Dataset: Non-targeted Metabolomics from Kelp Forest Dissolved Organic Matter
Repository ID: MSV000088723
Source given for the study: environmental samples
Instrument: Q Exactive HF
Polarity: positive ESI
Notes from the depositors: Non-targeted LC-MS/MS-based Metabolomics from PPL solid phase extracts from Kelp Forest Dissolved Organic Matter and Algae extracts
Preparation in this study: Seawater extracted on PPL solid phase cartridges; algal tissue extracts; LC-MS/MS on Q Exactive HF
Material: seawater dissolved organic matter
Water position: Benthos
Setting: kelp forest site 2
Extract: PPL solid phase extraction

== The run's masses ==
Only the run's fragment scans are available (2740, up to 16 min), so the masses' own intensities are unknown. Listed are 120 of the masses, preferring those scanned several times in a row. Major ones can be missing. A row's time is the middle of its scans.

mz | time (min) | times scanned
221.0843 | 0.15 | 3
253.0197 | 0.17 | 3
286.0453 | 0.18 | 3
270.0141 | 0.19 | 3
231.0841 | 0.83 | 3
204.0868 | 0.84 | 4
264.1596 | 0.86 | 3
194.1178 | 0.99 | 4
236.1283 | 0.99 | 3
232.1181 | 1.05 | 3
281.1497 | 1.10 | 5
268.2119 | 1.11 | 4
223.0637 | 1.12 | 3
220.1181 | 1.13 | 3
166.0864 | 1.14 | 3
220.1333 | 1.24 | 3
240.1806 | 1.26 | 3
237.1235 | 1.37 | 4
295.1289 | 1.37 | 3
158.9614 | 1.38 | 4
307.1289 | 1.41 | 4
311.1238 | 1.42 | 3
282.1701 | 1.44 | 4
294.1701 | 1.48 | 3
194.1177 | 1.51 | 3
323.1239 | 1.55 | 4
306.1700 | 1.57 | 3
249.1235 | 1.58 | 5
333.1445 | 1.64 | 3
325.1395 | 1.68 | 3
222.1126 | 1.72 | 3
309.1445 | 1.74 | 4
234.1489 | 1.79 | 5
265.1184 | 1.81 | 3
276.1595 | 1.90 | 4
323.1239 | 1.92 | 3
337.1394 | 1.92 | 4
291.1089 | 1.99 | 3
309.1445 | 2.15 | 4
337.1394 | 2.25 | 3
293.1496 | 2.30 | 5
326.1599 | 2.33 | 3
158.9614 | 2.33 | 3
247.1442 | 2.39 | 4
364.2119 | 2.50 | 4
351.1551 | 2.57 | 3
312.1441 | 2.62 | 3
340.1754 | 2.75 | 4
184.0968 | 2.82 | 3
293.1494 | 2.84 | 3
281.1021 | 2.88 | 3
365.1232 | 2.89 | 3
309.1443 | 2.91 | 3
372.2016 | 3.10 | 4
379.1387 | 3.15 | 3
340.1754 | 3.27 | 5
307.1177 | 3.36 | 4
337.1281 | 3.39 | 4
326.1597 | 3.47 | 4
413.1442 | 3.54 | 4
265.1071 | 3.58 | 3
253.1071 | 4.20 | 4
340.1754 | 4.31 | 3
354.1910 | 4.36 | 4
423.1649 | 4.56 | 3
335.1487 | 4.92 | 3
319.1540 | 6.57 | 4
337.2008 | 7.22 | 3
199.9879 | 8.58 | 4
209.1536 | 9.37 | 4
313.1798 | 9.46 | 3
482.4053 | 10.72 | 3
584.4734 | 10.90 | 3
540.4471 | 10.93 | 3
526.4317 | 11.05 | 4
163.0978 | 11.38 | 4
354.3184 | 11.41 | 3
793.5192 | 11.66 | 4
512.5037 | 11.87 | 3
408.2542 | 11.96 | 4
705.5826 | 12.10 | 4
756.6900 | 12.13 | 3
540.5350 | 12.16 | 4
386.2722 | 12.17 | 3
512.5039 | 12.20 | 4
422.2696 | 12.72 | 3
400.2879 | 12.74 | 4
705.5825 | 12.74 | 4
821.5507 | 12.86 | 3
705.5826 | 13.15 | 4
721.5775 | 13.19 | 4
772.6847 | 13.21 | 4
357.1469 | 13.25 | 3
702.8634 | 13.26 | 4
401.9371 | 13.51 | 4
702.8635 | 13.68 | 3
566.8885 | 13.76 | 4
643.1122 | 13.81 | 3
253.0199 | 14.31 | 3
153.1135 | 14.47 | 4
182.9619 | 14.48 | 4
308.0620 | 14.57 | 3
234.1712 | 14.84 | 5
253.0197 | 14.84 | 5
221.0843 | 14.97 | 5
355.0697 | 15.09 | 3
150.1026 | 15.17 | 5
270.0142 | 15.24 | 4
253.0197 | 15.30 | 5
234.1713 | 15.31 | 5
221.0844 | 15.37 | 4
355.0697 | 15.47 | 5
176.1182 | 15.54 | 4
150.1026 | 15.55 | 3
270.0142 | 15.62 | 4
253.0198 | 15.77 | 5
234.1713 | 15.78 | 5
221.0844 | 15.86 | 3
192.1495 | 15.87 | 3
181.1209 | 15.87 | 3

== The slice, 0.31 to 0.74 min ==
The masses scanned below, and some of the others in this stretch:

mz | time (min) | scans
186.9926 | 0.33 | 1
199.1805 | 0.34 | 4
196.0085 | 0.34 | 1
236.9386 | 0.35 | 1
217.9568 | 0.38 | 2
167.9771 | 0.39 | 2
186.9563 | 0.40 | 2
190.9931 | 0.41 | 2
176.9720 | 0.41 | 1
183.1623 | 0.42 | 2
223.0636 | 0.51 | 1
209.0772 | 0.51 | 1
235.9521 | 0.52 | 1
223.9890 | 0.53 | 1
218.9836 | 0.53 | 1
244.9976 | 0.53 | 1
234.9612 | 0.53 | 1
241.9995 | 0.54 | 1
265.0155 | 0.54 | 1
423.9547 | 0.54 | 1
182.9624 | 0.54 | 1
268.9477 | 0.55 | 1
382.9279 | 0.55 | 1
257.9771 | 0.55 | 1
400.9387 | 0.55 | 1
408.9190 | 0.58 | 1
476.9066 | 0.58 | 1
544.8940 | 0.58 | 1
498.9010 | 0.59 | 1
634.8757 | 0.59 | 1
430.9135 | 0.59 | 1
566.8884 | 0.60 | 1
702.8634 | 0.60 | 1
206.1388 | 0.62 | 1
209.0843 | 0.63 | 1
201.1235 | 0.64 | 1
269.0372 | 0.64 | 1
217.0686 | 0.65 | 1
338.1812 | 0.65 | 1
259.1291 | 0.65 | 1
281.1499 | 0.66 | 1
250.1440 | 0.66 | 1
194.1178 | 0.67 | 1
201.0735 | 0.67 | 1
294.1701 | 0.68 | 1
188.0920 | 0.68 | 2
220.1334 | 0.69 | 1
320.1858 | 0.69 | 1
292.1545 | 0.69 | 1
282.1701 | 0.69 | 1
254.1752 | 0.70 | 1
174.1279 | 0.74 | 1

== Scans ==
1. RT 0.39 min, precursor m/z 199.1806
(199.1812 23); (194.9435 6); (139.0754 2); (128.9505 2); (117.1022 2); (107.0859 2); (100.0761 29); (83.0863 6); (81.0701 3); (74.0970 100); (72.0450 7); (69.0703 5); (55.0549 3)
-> Likely formula C11H22N2O ([M+H]+, ion C11H23N2O+). (p = 0.94). Class: Organic carbonic acids and derivatives.
Candidates for C11H22N2O [M+H]+, with the chance of each:
  0.20 3-cyclohexyl-1,1-diethylurea, CCN(CC)C(=O)NC1CCCCC1
  0.80 none of these
Fragment ions:
  69.0703 C5H9+
  72.0450 C3H6NO+
  74.0970 C4H12N+
  83.0863 C6H11+
  100.0761 C5H10NO+
  199.1812 C11H23N2O+ (precursor)

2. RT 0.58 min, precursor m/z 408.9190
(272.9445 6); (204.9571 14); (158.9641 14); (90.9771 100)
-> Reads as inorganic or metal-containing ion. (p = 0.80)

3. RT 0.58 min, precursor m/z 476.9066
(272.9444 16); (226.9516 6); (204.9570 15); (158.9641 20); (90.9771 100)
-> Reads as inorganic or metal-containing ion. (p = 0.80)

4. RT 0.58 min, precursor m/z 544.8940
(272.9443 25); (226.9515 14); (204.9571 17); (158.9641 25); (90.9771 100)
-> Reads as inorganic or metal-containing ion. (p = 0.80)

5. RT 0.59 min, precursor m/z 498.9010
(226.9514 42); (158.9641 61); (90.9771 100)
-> Reads as salt cluster ion. (p = 0.96)

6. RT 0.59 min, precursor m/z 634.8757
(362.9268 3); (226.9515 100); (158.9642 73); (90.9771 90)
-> Reads as salt cluster ion. (p = 0.80)

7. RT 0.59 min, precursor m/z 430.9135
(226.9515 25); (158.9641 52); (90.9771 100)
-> Reads as salt cluster ion. (p = 0.84)

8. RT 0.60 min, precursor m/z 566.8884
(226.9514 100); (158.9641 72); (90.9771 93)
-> Reads as salt cluster ion. (p = 0.80)

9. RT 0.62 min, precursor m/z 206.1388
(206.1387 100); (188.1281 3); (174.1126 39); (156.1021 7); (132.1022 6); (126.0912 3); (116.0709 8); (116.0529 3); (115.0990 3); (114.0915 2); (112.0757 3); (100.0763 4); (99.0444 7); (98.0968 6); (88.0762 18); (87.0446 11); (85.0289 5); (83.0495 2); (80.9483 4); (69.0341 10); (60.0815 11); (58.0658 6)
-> Ion formula C9H20NO4+; adduct and structure open. (p = 1.00). Class: Organooxygen compounds.
Fragment ions:
  58.0658 C3H8N+
  60.0815 C3H10N+
  69.0341 C4H5O+
  83.0495 C5H7O+
  85.0289 C4H5O2+
  87.0446 C4H7O2+
  88.0762 C4H10NO+
  98.0968 C6H12N+
  99.0444 C5H7O2+
  100.0763 C5H10NO+
  112.0757 C6H10NO+
  114.0915 C6H12NO+
  116.0709 C5H10NO2+
  126.0912 C7H12NO+
  132.1022 C6H14NO2+
  156.1021 C8H14NO2+
  174.1126 C8H16NO3+
  188.1281 C9H18NO3+
  206.1387 C9H20NO4+ (precursor)

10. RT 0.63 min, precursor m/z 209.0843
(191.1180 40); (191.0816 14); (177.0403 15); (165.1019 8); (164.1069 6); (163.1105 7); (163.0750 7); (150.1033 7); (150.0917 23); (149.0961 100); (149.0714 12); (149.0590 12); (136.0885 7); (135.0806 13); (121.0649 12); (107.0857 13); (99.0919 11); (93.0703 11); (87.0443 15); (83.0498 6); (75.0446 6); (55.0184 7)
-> By mass alone: 150.1033 C8H12N3+, 107.0857 C8H11+, 93.0703 C7H9+, 87.0443 C4H7O2+, 75.0446 C3H7O2+.

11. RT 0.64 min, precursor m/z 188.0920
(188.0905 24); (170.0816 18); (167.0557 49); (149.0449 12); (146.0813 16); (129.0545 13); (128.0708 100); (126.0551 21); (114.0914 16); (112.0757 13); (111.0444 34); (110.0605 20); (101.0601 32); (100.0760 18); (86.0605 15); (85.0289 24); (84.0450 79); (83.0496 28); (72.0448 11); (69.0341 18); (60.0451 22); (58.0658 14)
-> Ion formula C8H14NO4+; adduct and structure open. (p = 1.00). Class: Organooxygen compounds.
Fragment ions:
  58.0658 C3H8N+
  60.0451 C2H6NO+
  69.0341 C4H5O+
  72.0448 C3H6NO+
  83.0496 C5H7O+
  84.0450 C4H6NO+
  85.0289 C4H5O2+
  86.0605 C4H8NO+
  100.0760 C5H10NO+
  101.0601 C5H9O2+
  110.0605 C6H8NO+
  111.0444 C6H7O2+
  112.0757 C6H10NO+
  114.0914 C6H12NO+
  126.0551 C6H8NO2+
  128.0708 C6H10NO2+
  129.0545 C6H9O3+
  146.0813 C6H12NO3+
  170.0816 C8H12NO3+
  188.0905 C8H14NO4+ (precursor)

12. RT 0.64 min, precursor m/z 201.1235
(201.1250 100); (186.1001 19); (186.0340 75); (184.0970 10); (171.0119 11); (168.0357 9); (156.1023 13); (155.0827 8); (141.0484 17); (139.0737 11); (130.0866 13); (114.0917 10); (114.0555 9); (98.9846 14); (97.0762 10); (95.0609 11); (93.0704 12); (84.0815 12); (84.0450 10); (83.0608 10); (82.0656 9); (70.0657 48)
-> Ion formula probably C9H17N2O3+. (p = 0.57).
Fragment ions:
  70.0657 C4H8N+
  82.0656 C5H8N+
  83.0608 C4H7N2+
  84.0450 C4H6NO+
  84.0815 C5H10N+
  93.0704 C7H9+
  95.0609 C5H7N2+
  97.0762 C5H9N2+
  114.0555 C5H8NO2+
  114.0917 C6H12NO+
  130.0866 C6H12NO2+
  155.0827 C7H11N2O2+
  156.1023 C8H14NO2+
  184.0970 C9H14NO3+
  201.1250 C9H17N2O3+ (precursor)

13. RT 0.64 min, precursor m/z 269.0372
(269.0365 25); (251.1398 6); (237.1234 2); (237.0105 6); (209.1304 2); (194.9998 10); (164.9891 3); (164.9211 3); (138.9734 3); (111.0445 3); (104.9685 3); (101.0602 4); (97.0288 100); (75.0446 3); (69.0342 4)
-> Formula candidates: C14H9N2O2S+, score 0.11.

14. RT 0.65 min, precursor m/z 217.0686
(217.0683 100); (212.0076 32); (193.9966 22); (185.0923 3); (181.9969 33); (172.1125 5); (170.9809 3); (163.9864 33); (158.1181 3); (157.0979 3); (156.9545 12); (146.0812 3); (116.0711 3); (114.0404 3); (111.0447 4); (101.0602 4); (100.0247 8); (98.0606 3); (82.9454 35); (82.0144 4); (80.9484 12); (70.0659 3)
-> Ion formula probably C7H14NaO6+. This spectrum alone may not be enough to confirm it.

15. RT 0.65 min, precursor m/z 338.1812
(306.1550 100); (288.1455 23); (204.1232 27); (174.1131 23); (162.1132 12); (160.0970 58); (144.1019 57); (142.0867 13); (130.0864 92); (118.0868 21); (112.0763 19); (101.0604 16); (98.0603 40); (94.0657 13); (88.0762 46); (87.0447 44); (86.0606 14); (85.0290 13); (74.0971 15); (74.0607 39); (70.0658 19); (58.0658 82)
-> Likely formula C14H27NO8 ([M+H]+, ion C14H28NO8+). (p = 0.96).
Fragment ions:
  58.0658 C3H8N+
  70.0658 C4H8N+
  74.0607 C3H8NO+
  74.0971 C4H12N+
  85.0290 C4H5O2+
  86.0606 C4H8NO+
  87.0447 C4H7O2+
  88.0762 C4H10NO+
  94.0657 C6H8N+
  98.0603 C5H8NO+
  101.0604 C5H9O2+
  112.0763 C6H10NO+
  118.0868 C5H12NO2+
  130.0864 C6H12NO2+
  142.0867 C7H12NO2+
  144.1019 C7H14NO2+
  160.0970 C7H14NO3+
  162.1132 C7H16NO3+
  174.1131 C8H16NO3+
  204.1232 C9H18NO4+
  288.1455 C13H22NO6+
  306.1550 C13H24NO7+

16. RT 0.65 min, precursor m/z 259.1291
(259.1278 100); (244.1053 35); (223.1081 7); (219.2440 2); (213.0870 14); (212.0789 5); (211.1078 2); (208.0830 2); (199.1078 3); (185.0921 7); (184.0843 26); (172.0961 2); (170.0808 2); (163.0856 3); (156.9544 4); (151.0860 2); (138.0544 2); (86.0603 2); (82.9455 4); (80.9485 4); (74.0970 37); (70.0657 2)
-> Losses from the precursor: 2 H2O to 223.1081, C2H6O to 213.0870. Formula candidates: C11H19N2O5+, score 0.90. If right, neutral C11H18N2O5, [M+H]+. Assuming C11H19N2O5+: fragment formulas: 223.1081 C11H15N2O3+, 213.0870 C9H13N2O4+, 211.1078 C10H15N2O3+, 199.1078 C9H15N2O3+, 185.0921 C8H13N2O3+, 170.0808 C8H12NO3+, 151.0860 C8H11N2O+, 138.0544 C7H8NO2+, 86.0603 C4H8NO+, 74.0970 C4H12N+, 70.0657 C4H8N+.

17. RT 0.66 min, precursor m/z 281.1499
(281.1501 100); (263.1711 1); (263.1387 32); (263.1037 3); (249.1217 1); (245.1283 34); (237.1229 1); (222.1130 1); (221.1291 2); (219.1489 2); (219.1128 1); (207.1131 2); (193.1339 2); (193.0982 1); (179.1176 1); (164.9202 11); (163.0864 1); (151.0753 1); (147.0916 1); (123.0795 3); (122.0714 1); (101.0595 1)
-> Ion formula C14H21N2O4+; adduct and structure open.

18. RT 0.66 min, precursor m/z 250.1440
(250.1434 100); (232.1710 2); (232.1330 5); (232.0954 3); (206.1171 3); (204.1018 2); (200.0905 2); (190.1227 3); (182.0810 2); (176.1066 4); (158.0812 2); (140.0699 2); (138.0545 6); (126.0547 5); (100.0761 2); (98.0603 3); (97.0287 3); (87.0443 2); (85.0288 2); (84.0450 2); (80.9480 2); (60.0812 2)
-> Ion formula C14H20NO3+; adduct and structure open. (p = 0.96).
Fragment ions:
  60.0812 C3H10N+
  84.0450 C4H6NO+
  85.0288 C4H5O2+
  87.0443 C4H7O2+
  97.0287 C5H5O2+
  98.0603 C5H8NO+
  100.0761 C5H10NO+
  126.0547 C6H8NO2+
  138.0545 C7H8NO2+
  158.0812 C7H12NO3+
  176.1066 C11H14NO+
  182.0810 C9H12NO3+
  190.1227 C12H16NO+
  204.1018 C12H14NO2+
  206.1171 C12H16NO2+
  232.1330 C14H18NO2+
  250.1434 C14H20NO3+ (precursor)

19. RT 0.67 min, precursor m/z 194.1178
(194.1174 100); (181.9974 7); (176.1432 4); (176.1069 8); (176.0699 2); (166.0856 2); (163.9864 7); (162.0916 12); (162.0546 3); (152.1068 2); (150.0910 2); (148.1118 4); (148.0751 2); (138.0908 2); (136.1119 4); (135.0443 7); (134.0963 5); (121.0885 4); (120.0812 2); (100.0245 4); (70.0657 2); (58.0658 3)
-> Ion formula C11H16NO2+; adduct and structure open. (p = 1.00).
Fragment ions:
  58.0658 C3H8N+
  70.0657 C4H8N+
  120.0812 C8H10N+
  121.0885 C8H11N+•
  134.0963 C9H12N+
  135.0443 C8H7O2+
  136.1119 C9H14N+
  138.0908 C8H12NO+
  148.0751 C9H10NO+
  148.1118 C10H14N+
  150.0910 C9H12NO+
  152.1068 C9H14NO+
  162.0916 C10H12NO+
  176.1069 C11H14NO+
  194.1174 C11H16NO2+ (precursor)

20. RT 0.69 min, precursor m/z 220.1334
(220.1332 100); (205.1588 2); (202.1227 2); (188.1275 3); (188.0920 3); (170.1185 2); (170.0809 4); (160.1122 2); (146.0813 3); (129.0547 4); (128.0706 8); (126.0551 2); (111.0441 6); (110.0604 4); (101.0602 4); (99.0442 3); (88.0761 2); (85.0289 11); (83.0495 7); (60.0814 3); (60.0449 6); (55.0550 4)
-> Ion formula probably C13H18NO2+. (p = 0.72).
Fragment ions:
  55.0550 C4H7+
  60.0449 C2H6NO+
  60.0814 C3H10N+
  83.0495 C5H7O+
  85.0289 C4H5O2+
  88.0761 C4H10NO+
  99.0442 C5H7O2+
  101.0602 C5H9O2+
  110.0604 C6H8NO+
  111.0441 C6H7O2+
  126.0551 C6H8NO2+
  128.0706 C6H10NO2+
  160.1122 C11H14N+
  170.1185 C9H16NO2+
  202.1227 C13H16NO+
  220.1332 C13H18NO2+ (precursor)

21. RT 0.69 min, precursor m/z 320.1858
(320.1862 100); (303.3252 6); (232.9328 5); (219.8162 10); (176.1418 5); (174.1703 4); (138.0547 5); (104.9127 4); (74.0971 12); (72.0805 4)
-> Ion formula probably C18H26NO4+. A better scan would help confirm this.

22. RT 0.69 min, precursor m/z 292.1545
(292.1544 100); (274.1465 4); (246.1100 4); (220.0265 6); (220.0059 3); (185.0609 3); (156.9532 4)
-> Ion formula probably C16H22NO4+. A better scan would help confirm this.

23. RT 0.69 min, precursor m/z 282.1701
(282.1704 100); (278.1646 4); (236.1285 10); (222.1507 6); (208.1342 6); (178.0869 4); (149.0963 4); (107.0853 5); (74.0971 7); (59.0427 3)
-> Ion formula C15H24NO4+; adduct and structure open. (p = 0.99).
Fragment ions:
  74.0971 C4H12N+
  107.0853 C8H11+
  149.0963 C10H13O+
  178.0869 C10H12NO2+
  208.1342 C12H18NO2+
  236.1285 C13H18NO3+
  282.1704 C15H24NO4+ (precursor)

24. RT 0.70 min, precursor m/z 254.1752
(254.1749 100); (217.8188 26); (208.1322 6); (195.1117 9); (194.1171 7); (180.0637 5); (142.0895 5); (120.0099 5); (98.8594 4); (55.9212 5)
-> Ion formula C14H24NO3+; adduct and structure open. A better scan would help confirm this.

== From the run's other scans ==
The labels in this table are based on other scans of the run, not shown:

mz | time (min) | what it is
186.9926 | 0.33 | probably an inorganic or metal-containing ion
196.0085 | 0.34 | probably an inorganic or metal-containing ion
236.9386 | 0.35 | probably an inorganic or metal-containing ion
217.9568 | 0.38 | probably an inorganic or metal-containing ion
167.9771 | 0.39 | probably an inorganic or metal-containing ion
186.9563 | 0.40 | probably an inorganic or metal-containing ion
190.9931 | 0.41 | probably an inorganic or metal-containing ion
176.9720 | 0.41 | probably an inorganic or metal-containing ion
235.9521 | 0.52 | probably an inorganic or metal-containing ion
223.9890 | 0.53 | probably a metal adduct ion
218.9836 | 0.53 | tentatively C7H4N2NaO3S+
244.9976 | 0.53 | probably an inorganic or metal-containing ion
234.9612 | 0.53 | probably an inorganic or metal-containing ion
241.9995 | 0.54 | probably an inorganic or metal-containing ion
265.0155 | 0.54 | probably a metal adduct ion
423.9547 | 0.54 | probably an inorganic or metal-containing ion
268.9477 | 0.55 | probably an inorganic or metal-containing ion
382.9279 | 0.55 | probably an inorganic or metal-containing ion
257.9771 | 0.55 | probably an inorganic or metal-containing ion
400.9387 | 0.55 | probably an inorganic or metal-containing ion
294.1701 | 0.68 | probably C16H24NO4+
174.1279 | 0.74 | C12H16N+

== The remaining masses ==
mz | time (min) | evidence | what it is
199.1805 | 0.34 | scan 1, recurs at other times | probably C11H22N2O [M+H]+ (perhaps background, or a peak's tail)
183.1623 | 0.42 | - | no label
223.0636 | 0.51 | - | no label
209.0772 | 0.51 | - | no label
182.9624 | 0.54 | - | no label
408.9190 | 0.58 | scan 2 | probably an inorganic or metal-containing ion
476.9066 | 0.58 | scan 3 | probably an inorganic or metal-containing ion
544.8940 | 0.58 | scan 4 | probably an inorganic or metal-containing ion
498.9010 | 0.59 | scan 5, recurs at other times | probably a salt cluster ion (perhaps background, or a peak's tail)
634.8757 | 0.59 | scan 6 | probably a salt cluster ion
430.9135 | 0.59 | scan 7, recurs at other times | probably a salt cluster ion (perhaps background, or a peak's tail)
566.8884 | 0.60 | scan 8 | probably a salt cluster ion
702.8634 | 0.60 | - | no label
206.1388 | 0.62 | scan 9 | C9H20NO4+
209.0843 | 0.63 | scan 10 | no label
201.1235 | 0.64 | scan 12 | tentatively C9H17N2O3+
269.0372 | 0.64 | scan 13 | no label
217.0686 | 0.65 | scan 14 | tentatively C7H14NaO6+
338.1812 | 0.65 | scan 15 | probably C14H27NO8 [M+H]+
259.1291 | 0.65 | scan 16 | no label
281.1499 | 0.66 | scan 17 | probably C14H21N2O4+
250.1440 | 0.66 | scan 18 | C14H20NO3+
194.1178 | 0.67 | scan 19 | C11H16NO2+
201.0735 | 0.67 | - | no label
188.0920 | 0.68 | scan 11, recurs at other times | C8H14NO4+ (perhaps background, or a peak's tail)
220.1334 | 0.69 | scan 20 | tentatively C13H18NO2+
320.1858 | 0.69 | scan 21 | tentatively C18H26NO4+
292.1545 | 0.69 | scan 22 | tentatively C16H22NO4+
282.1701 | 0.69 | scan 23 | C15H24NO4+
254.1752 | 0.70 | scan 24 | probably C14H24NO3+